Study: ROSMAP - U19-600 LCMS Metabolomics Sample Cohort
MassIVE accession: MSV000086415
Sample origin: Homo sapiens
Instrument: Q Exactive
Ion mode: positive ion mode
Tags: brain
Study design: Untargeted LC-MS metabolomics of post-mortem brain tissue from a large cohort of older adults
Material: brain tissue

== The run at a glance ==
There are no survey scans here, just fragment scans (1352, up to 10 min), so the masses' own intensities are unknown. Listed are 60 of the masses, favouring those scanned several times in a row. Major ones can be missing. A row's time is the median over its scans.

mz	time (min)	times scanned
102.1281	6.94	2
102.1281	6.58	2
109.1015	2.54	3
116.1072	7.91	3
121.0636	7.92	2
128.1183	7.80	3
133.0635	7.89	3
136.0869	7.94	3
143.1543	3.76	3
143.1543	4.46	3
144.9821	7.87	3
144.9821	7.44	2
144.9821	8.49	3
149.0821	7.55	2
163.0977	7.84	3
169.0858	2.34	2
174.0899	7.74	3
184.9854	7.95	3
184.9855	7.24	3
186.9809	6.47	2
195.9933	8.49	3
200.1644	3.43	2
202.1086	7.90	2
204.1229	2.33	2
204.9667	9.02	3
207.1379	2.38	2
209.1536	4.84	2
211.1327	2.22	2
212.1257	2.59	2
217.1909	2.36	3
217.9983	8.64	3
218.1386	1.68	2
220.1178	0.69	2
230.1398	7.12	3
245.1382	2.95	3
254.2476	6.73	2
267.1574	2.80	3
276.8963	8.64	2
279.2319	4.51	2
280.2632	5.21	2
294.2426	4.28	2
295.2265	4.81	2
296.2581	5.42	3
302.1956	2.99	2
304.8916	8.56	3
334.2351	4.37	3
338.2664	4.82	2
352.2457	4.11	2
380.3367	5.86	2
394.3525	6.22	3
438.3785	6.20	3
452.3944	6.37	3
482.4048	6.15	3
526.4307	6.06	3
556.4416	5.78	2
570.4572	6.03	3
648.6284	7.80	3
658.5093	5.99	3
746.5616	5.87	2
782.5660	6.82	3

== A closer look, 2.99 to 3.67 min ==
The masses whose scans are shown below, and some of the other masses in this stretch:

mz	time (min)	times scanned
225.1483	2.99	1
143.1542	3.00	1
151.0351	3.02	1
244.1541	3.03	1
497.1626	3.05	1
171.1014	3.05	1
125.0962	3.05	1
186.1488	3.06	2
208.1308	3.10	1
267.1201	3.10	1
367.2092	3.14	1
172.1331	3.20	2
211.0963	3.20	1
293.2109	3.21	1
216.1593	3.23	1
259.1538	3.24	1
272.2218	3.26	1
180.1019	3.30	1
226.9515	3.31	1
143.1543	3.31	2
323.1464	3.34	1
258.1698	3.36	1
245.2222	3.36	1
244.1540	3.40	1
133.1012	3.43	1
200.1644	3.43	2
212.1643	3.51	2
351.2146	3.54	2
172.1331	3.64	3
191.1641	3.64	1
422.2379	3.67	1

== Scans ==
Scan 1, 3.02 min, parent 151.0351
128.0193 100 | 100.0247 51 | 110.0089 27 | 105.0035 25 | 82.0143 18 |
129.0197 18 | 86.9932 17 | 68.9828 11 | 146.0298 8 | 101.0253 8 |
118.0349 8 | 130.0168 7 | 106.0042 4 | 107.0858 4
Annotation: Likely magnesium adduct ion: MgC5H7N2O2+.

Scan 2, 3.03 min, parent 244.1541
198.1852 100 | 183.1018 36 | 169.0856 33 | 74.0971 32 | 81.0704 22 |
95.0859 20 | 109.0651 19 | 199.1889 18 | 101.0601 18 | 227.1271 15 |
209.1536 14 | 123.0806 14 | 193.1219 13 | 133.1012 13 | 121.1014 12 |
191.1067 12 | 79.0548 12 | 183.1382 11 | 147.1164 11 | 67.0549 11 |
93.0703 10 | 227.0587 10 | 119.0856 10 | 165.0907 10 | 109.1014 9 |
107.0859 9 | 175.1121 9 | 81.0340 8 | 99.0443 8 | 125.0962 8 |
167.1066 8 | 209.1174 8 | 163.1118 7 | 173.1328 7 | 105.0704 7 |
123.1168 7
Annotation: The ion is C12H22NO4+.
Assigned peaks: 209.1174 = C12H17O3+ (loss of H2O + NH3) | 191.1067 = C12H15O2+ (loss of 2 H2O + NH3) | 183.1382 = C11H19O2+ (loss of CH3NO2) | 183.1018 = C10H15O3+ (loss of C2H7NO) | 169.0856 = C9H13O3+ (loss of C3H9NO) | 167.1066 = C10H15O2+ (loss of C2H7NO2) | 165.0907 = C10H13O2+ | 163.1118 = C11H15O+ | 147.1164 = C11H15+ | 133.1012 = C10H13+ | 125.0962 = C8H13O+ (loss of C4H9NO3) | 123.1168 = C9H15+ (loss of C3H7NO4) | 123.0806 = C8H11O+ (loss of C4H11NO3) | 121.1014 = C9H13+ (loss of C3H9NO4) | 119.0856 = C9H11+ | 109.1014 = C8H13+ (loss of C4H9NO4) | 109.0651 = C7H9O+ (loss of C5H13NO3) | 107.0859 = C8H11+ (loss of C4H11NO4) | 105.0704 = C8H9+ | 101.0601 = C5H9O2+ (loss of C7H13NO2) | 99.0443 = C5H7O2+ (loss of C7H15NO2) | 95.0859 = C7H11+ (loss of C5H11NO4) | 93.0703 = C7H9+ (loss of C5H13NO4) | 81.0704 = C6H9+ (loss of C6H13NO4) | 81.0340 = C5H5O+ (loss of C7H17NO3) | 79.0548 = C6H7+ (loss of C6H15NO4) | 67.0549 = C5H7+ (loss of C7H15NO4)

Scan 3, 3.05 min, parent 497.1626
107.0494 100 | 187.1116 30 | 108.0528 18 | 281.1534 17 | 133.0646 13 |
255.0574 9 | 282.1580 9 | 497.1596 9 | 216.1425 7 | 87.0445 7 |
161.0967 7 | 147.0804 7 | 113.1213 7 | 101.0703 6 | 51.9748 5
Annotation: Likely formula C21H30O12 ([M+Na]+, ion C21H30NaO12+). This scan alone may not settle the call.
Assigned peaks: 497.1596 = precursor | 281.1534 = C19H21O2+ | 187.1116 = C13H15O+ | 161.0967 = C11H13O+ | 147.0804 = C10H11O+ | 133.0646 = C9H9O+ | 107.0494 = C7H7O+ | 87.0445 = C4H7O2+

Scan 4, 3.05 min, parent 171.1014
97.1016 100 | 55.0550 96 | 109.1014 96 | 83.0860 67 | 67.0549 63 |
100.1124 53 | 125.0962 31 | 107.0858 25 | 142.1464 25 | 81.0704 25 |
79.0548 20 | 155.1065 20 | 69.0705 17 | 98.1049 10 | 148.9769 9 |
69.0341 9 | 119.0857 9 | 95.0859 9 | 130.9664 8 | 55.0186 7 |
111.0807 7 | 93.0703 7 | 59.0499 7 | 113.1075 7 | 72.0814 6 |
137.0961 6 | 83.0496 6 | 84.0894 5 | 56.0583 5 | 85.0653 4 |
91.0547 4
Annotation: Likely formula C9H14O3 ([M+H]+, ion C9H15O3+).
Assigned peaks: 125.0962 = C8H13O+ (loss of CH2O2) | 111.0807 = C7H11O+ (loss of C2H4O2) | 109.1014 = C8H13+ (loss of CH2O3) | 107.0858 = C8H11+ (loss of CH2O2 + H2O) | 97.1016 = C7H13+ (loss of C2H2O3) | 95.0859 = C7H11+ (loss of C2H4O3) | 93.0703 = C7H9+ (loss of C2H6O3) | 91.0547 = C7H7+ | 85.0653 = C5H9O+ (loss of C4H6O2) | 83.0860 = C6H11+ (loss of C3H4O3) | 83.0496 = C5H7O+ (loss of C4H8O2) | 81.0704 = C6H9+ (loss of C3H6O3) | 79.0548 = C6H7+ (loss of C3H8O3) | 69.0705 = C5H9+ (loss of C4H6O3) | 69.0341 = C4H5O+ (loss of C5H10O2) | 67.0549 = C5H7+ (loss of C4H8O3) | 59.0499 = C3H7O+ (loss of C6H8O2) | 55.0550 = C4H7+ (loss of C5H8O3) | 55.0186 = C3H3O+ (loss of C6H12O2)

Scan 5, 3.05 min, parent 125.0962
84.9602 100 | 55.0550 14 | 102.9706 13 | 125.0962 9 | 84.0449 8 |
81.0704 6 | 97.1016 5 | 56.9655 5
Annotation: Likely formula C8H12O ([M+H]+, ion C8H13O+). Much of the strong signal is not assigned to this ion.

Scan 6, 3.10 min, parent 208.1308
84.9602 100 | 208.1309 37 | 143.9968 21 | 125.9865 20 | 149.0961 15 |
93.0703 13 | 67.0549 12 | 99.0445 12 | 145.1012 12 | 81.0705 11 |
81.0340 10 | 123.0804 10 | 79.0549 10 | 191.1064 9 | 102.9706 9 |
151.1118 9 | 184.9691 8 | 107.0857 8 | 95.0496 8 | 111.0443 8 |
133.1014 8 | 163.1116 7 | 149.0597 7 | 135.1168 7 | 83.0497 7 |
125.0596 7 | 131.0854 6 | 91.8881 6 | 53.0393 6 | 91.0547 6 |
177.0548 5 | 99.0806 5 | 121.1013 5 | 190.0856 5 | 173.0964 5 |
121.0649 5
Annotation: By mass alone: 99.0806 C6H11O+, 99.0445 C5H7O2+, 83.0497 C5H7O+, 81.0705 C6H9+.

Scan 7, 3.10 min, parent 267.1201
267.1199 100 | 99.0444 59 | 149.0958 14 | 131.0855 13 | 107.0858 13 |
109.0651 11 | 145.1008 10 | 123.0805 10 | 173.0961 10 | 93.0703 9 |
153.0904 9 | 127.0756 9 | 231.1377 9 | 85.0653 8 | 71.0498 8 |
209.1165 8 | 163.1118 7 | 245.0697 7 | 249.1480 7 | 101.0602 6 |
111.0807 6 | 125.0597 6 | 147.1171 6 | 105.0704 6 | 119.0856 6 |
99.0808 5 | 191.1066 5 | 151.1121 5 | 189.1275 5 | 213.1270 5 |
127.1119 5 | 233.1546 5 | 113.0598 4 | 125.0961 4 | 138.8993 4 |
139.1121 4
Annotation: Tentative composition C12H20NaO5+.
Assigned peaks: 267.1199 = precursor | 191.1066 = C12H15O2+ | 173.0961 = C12H13O+ | 163.1118 = C11H15O+ | 153.0904 = C9H13O2+ (loss of C3H7NaO3) | 151.1121 = C10H15O+ (loss of C2H5NaO4) | 149.0958 = C10H13O+ | 147.1171 = C11H15+ | 145.1008 = C11H13+ | 139.1121 = C9H15O+ (loss of C3H5NaO4) | 131.0855 = C10H11+ | 127.1119 = C8H15O+ (loss of C4H5NaO4) | 127.0756 = C7H11O2+ (loss of C5H9NaO3) | 125.0961 = C8H13O+ (loss of C4H7NaO4) | 125.0597 = C7H9O2+ (loss of C5H11NaO3) | 123.0805 = C8H11O+ (loss of C4H9NaO4) | 119.0856 = C9H11+ | 113.0598 = C6H9O2+ (loss of C6H11NaO3) | 111.0807 = C7H11O+ (loss of C5H9NaO4) | 109.0651 = C7H9O+ (loss of C5H11NaO4) | 107.0858 = C8H11+ (loss of C4H9NaO5) | 105.0704 = C8H9+ | 101.0602 = C5H9O2+ (loss of C7H11NaO3) | 99.0808 = C6H11O+ (loss of C6H9NaO4) | 99.0444 = C5H7O2+ (loss of C7H13NaO3) | 93.0703 = C7H9+ (loss of C5H11NaO5) | 85.0653 = C5H9O+ (loss of C7H11NaO4) | 71.0498 = C4H7O+ (loss of C8H13NaO4)

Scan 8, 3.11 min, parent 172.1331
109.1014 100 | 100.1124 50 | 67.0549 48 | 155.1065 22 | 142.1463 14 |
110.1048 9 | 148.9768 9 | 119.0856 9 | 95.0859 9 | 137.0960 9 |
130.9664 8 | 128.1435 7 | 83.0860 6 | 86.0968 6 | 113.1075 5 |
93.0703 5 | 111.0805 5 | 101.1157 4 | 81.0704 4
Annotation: The ion is C9H18NO2+.
Assigned peaks: 155.1065 = C9H15O2+ (loss of NH3) | 137.0960 = C9H13O+ (loss of H2O + NH3) | 119.0856 = C9H11+ (loss of 2 H2O + NH3) | 111.0805 = C7H11O+ (loss of C2H7NO) | 109.1014 = C8H13+ (loss of CH5NO2) | 95.0859 = C7H11+ (loss of C2H7NO2) | 93.0703 = C7H9+ | 83.0860 = C6H11+ (loss of C3H7NO2) | 81.0704 = C6H9+ (loss of C3H9NO2) | 67.0549 = C5H7+ (loss of C4H11NO2)

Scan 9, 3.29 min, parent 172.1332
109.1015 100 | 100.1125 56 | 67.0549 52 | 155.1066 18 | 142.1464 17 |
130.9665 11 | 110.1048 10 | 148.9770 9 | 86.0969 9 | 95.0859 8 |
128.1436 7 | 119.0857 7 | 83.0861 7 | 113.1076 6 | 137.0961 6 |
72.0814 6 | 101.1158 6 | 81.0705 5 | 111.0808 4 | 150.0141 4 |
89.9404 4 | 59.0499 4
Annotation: The ion is C9H18NO2+.
Assigned peaks: 155.1066 = C9H15O2+ (loss of NH3) | 137.0961 = C9H13O+ (loss of H2O + NH3) | 119.0857 = C9H11+ (loss of 2 H2O + NH3) | 111.0808 = C7H11O+ (loss of C2H7NO) | 109.1015 = C8H13+ (loss of CH5NO2) | 95.0859 = C7H11+ (loss of C2H7NO2) | 83.0861 = C6H11+ (loss of C3H7NO2) | 81.0705 = C6H9+ (loss of C3H9NO2) | 67.0549 = C5H7+ (loss of C4H11NO2) | 59.0499 = C3H7O+ (loss of C6H11NO)

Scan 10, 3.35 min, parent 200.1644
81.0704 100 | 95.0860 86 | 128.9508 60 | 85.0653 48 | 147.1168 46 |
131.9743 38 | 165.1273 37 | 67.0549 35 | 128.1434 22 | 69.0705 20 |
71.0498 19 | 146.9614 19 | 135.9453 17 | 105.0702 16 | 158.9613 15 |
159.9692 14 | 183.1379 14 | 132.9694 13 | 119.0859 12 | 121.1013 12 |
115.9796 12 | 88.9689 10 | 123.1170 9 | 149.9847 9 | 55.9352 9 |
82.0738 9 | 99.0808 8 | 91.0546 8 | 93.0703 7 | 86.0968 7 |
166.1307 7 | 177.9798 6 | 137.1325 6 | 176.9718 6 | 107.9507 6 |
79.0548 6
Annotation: The ion is C11H22NO2+.
Assigned peaks: 183.1379 = C11H19O2+ (loss of NH3) | 165.1273 = C11H17O+ (loss of H2O + NH3) | 147.1168 = C11H15+ (loss of 2 H2O + NH3) | 137.1325 = C10H17+ (loss of CH5NO2) | 123.1170 = C9H15+ (loss of C2H7NO2) | 121.1013 = C9H13+ | 119.0859 = C9H11+ | 105.0702 = C8H9+ | 99.0808 = C6H11O+ (loss of C5H11NO) | 95.0860 = C7H11+ (loss of C4H11NO2) | 93.0703 = C7H9+ | 91.0546 = C7H7+ | 85.0653 = C5H9O+ (loss of C6H13NO) | 81.0704 = C6H9+ (loss of C5H13NO2) | 79.0548 = C6H7+ | 71.0498 = C4H7O+ (loss of C7H15NO) | 69.0705 = C5H9+ (loss of C6H13NO2) | 67.0549 = C5H7+ (loss of C6H15NO2)

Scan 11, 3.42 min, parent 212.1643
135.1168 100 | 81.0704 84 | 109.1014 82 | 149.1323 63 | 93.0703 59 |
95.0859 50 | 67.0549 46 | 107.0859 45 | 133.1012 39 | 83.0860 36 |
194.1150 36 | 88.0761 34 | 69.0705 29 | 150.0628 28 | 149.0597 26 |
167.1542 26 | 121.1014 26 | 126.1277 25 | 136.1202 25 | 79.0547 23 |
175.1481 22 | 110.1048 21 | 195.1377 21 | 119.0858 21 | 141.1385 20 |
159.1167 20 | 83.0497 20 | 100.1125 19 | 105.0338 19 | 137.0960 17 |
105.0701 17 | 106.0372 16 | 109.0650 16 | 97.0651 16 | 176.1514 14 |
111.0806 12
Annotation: The ion is C12H22NO2+.
Assigned peaks: 195.1377 = C12H19O2+ (loss of NH3) | 159.1167 = C12H15+ (loss of 2 H2O + NH3) | 149.1323 = C11H17+ (loss of CH5NO2) | 137.0960 = C9H13O+ (loss of C3H9NO) | 135.1168 = C10H15+ (loss of C2H7NO2) | 133.1012 = C10H13+ | 121.1014 = C9H13+ (loss of C3H9NO2) | 119.0858 = C9H11+ | 111.0806 = C7H11O+ (loss of C5H11NO) | 109.1014 = C8H13+ (loss of C4H9NO2) | 109.0650 = C7H9O+ (loss of C5H13NO) | 107.0859 = C8H11+ (loss of C4H11NO2) | 105.0701 = C8H9+ | 105.0338 = C7H5O+ | 97.0651 = C6H9O+ (loss of C6H13NO) | 95.0859 = C7H11+ (loss of C5H11NO2) | 93.0703 = C7H9+ (loss of C5H13NO2) | 83.0860 = C6H11+ (loss of C6H11NO2) | 83.0497 = C5H7O+ (loss of C7H15NO) | 81.0704 = C6H9+ (loss of C6H13NO2) | 79.0547 = C6H7+ (loss of C6H15NO2) | 69.0705 = C5H9+ (loss of C7H13NO2) | 67.0549 = C5H7+ (loss of C7H15NO2)

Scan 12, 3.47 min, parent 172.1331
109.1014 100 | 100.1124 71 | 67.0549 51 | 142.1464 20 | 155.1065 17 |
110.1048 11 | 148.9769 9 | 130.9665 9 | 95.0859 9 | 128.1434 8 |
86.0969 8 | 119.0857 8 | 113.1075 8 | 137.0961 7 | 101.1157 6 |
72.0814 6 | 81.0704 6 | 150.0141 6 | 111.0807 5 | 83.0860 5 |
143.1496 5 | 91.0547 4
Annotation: The ion is C9H18NO2+.
Assigned peaks: 155.1065 = C9H15O2+ (loss of NH3) | 137.0961 = C9H13O+ (loss of H2O + NH3) | 119.0857 = C9H11+ (loss of 2 H2O + NH3) | 111.0807 = C7H11O+ (loss of C2H7NO) | 109.1014 = C8H13+ (loss of CH5NO2) | 95.0859 = C7H11+ (loss of C2H7NO2) | 91.0547 = C7H7+ | 83.0860 = C6H11+ (loss of C3H7NO2) | 81.0704 = C6H9+ (loss of C3H9NO2) | 67.0549 = C5H7+ (loss of C4H11NO2)

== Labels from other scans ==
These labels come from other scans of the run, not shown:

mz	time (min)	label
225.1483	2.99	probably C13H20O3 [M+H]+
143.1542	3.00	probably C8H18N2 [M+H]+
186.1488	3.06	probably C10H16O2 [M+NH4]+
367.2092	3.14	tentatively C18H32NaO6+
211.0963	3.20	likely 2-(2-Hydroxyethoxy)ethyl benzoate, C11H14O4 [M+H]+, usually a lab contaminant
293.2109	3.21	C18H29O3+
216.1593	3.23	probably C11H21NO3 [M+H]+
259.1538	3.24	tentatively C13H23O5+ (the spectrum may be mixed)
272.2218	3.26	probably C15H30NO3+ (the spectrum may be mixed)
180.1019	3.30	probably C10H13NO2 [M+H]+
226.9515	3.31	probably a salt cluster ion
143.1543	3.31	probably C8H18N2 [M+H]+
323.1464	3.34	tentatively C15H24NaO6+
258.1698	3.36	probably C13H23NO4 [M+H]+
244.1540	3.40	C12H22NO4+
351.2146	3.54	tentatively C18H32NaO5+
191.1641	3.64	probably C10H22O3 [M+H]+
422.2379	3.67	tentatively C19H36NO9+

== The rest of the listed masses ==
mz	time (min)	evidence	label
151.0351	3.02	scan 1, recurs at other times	probably a magnesium adduct ion (perhaps background, or a peak's tail)
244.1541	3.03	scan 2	C12H22NO4+
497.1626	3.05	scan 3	probably C21H30O12 [M+Na]+
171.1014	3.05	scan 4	probably C9H14O3 [M+H]+
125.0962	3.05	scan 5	probably C8H12O [M+H]+ (the spectrum may be mixed)
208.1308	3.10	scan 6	unknown
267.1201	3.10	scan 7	tentatively C12H20NaO5+
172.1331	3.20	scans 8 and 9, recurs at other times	C9H18NO2+ (perhaps background, or a peak's tail)
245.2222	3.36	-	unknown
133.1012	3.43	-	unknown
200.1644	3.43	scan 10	C11H22NO2+
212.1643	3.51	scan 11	C12H22NO2+
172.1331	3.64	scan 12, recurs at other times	C9H18NO2+ (perhaps background, or a peak's tail)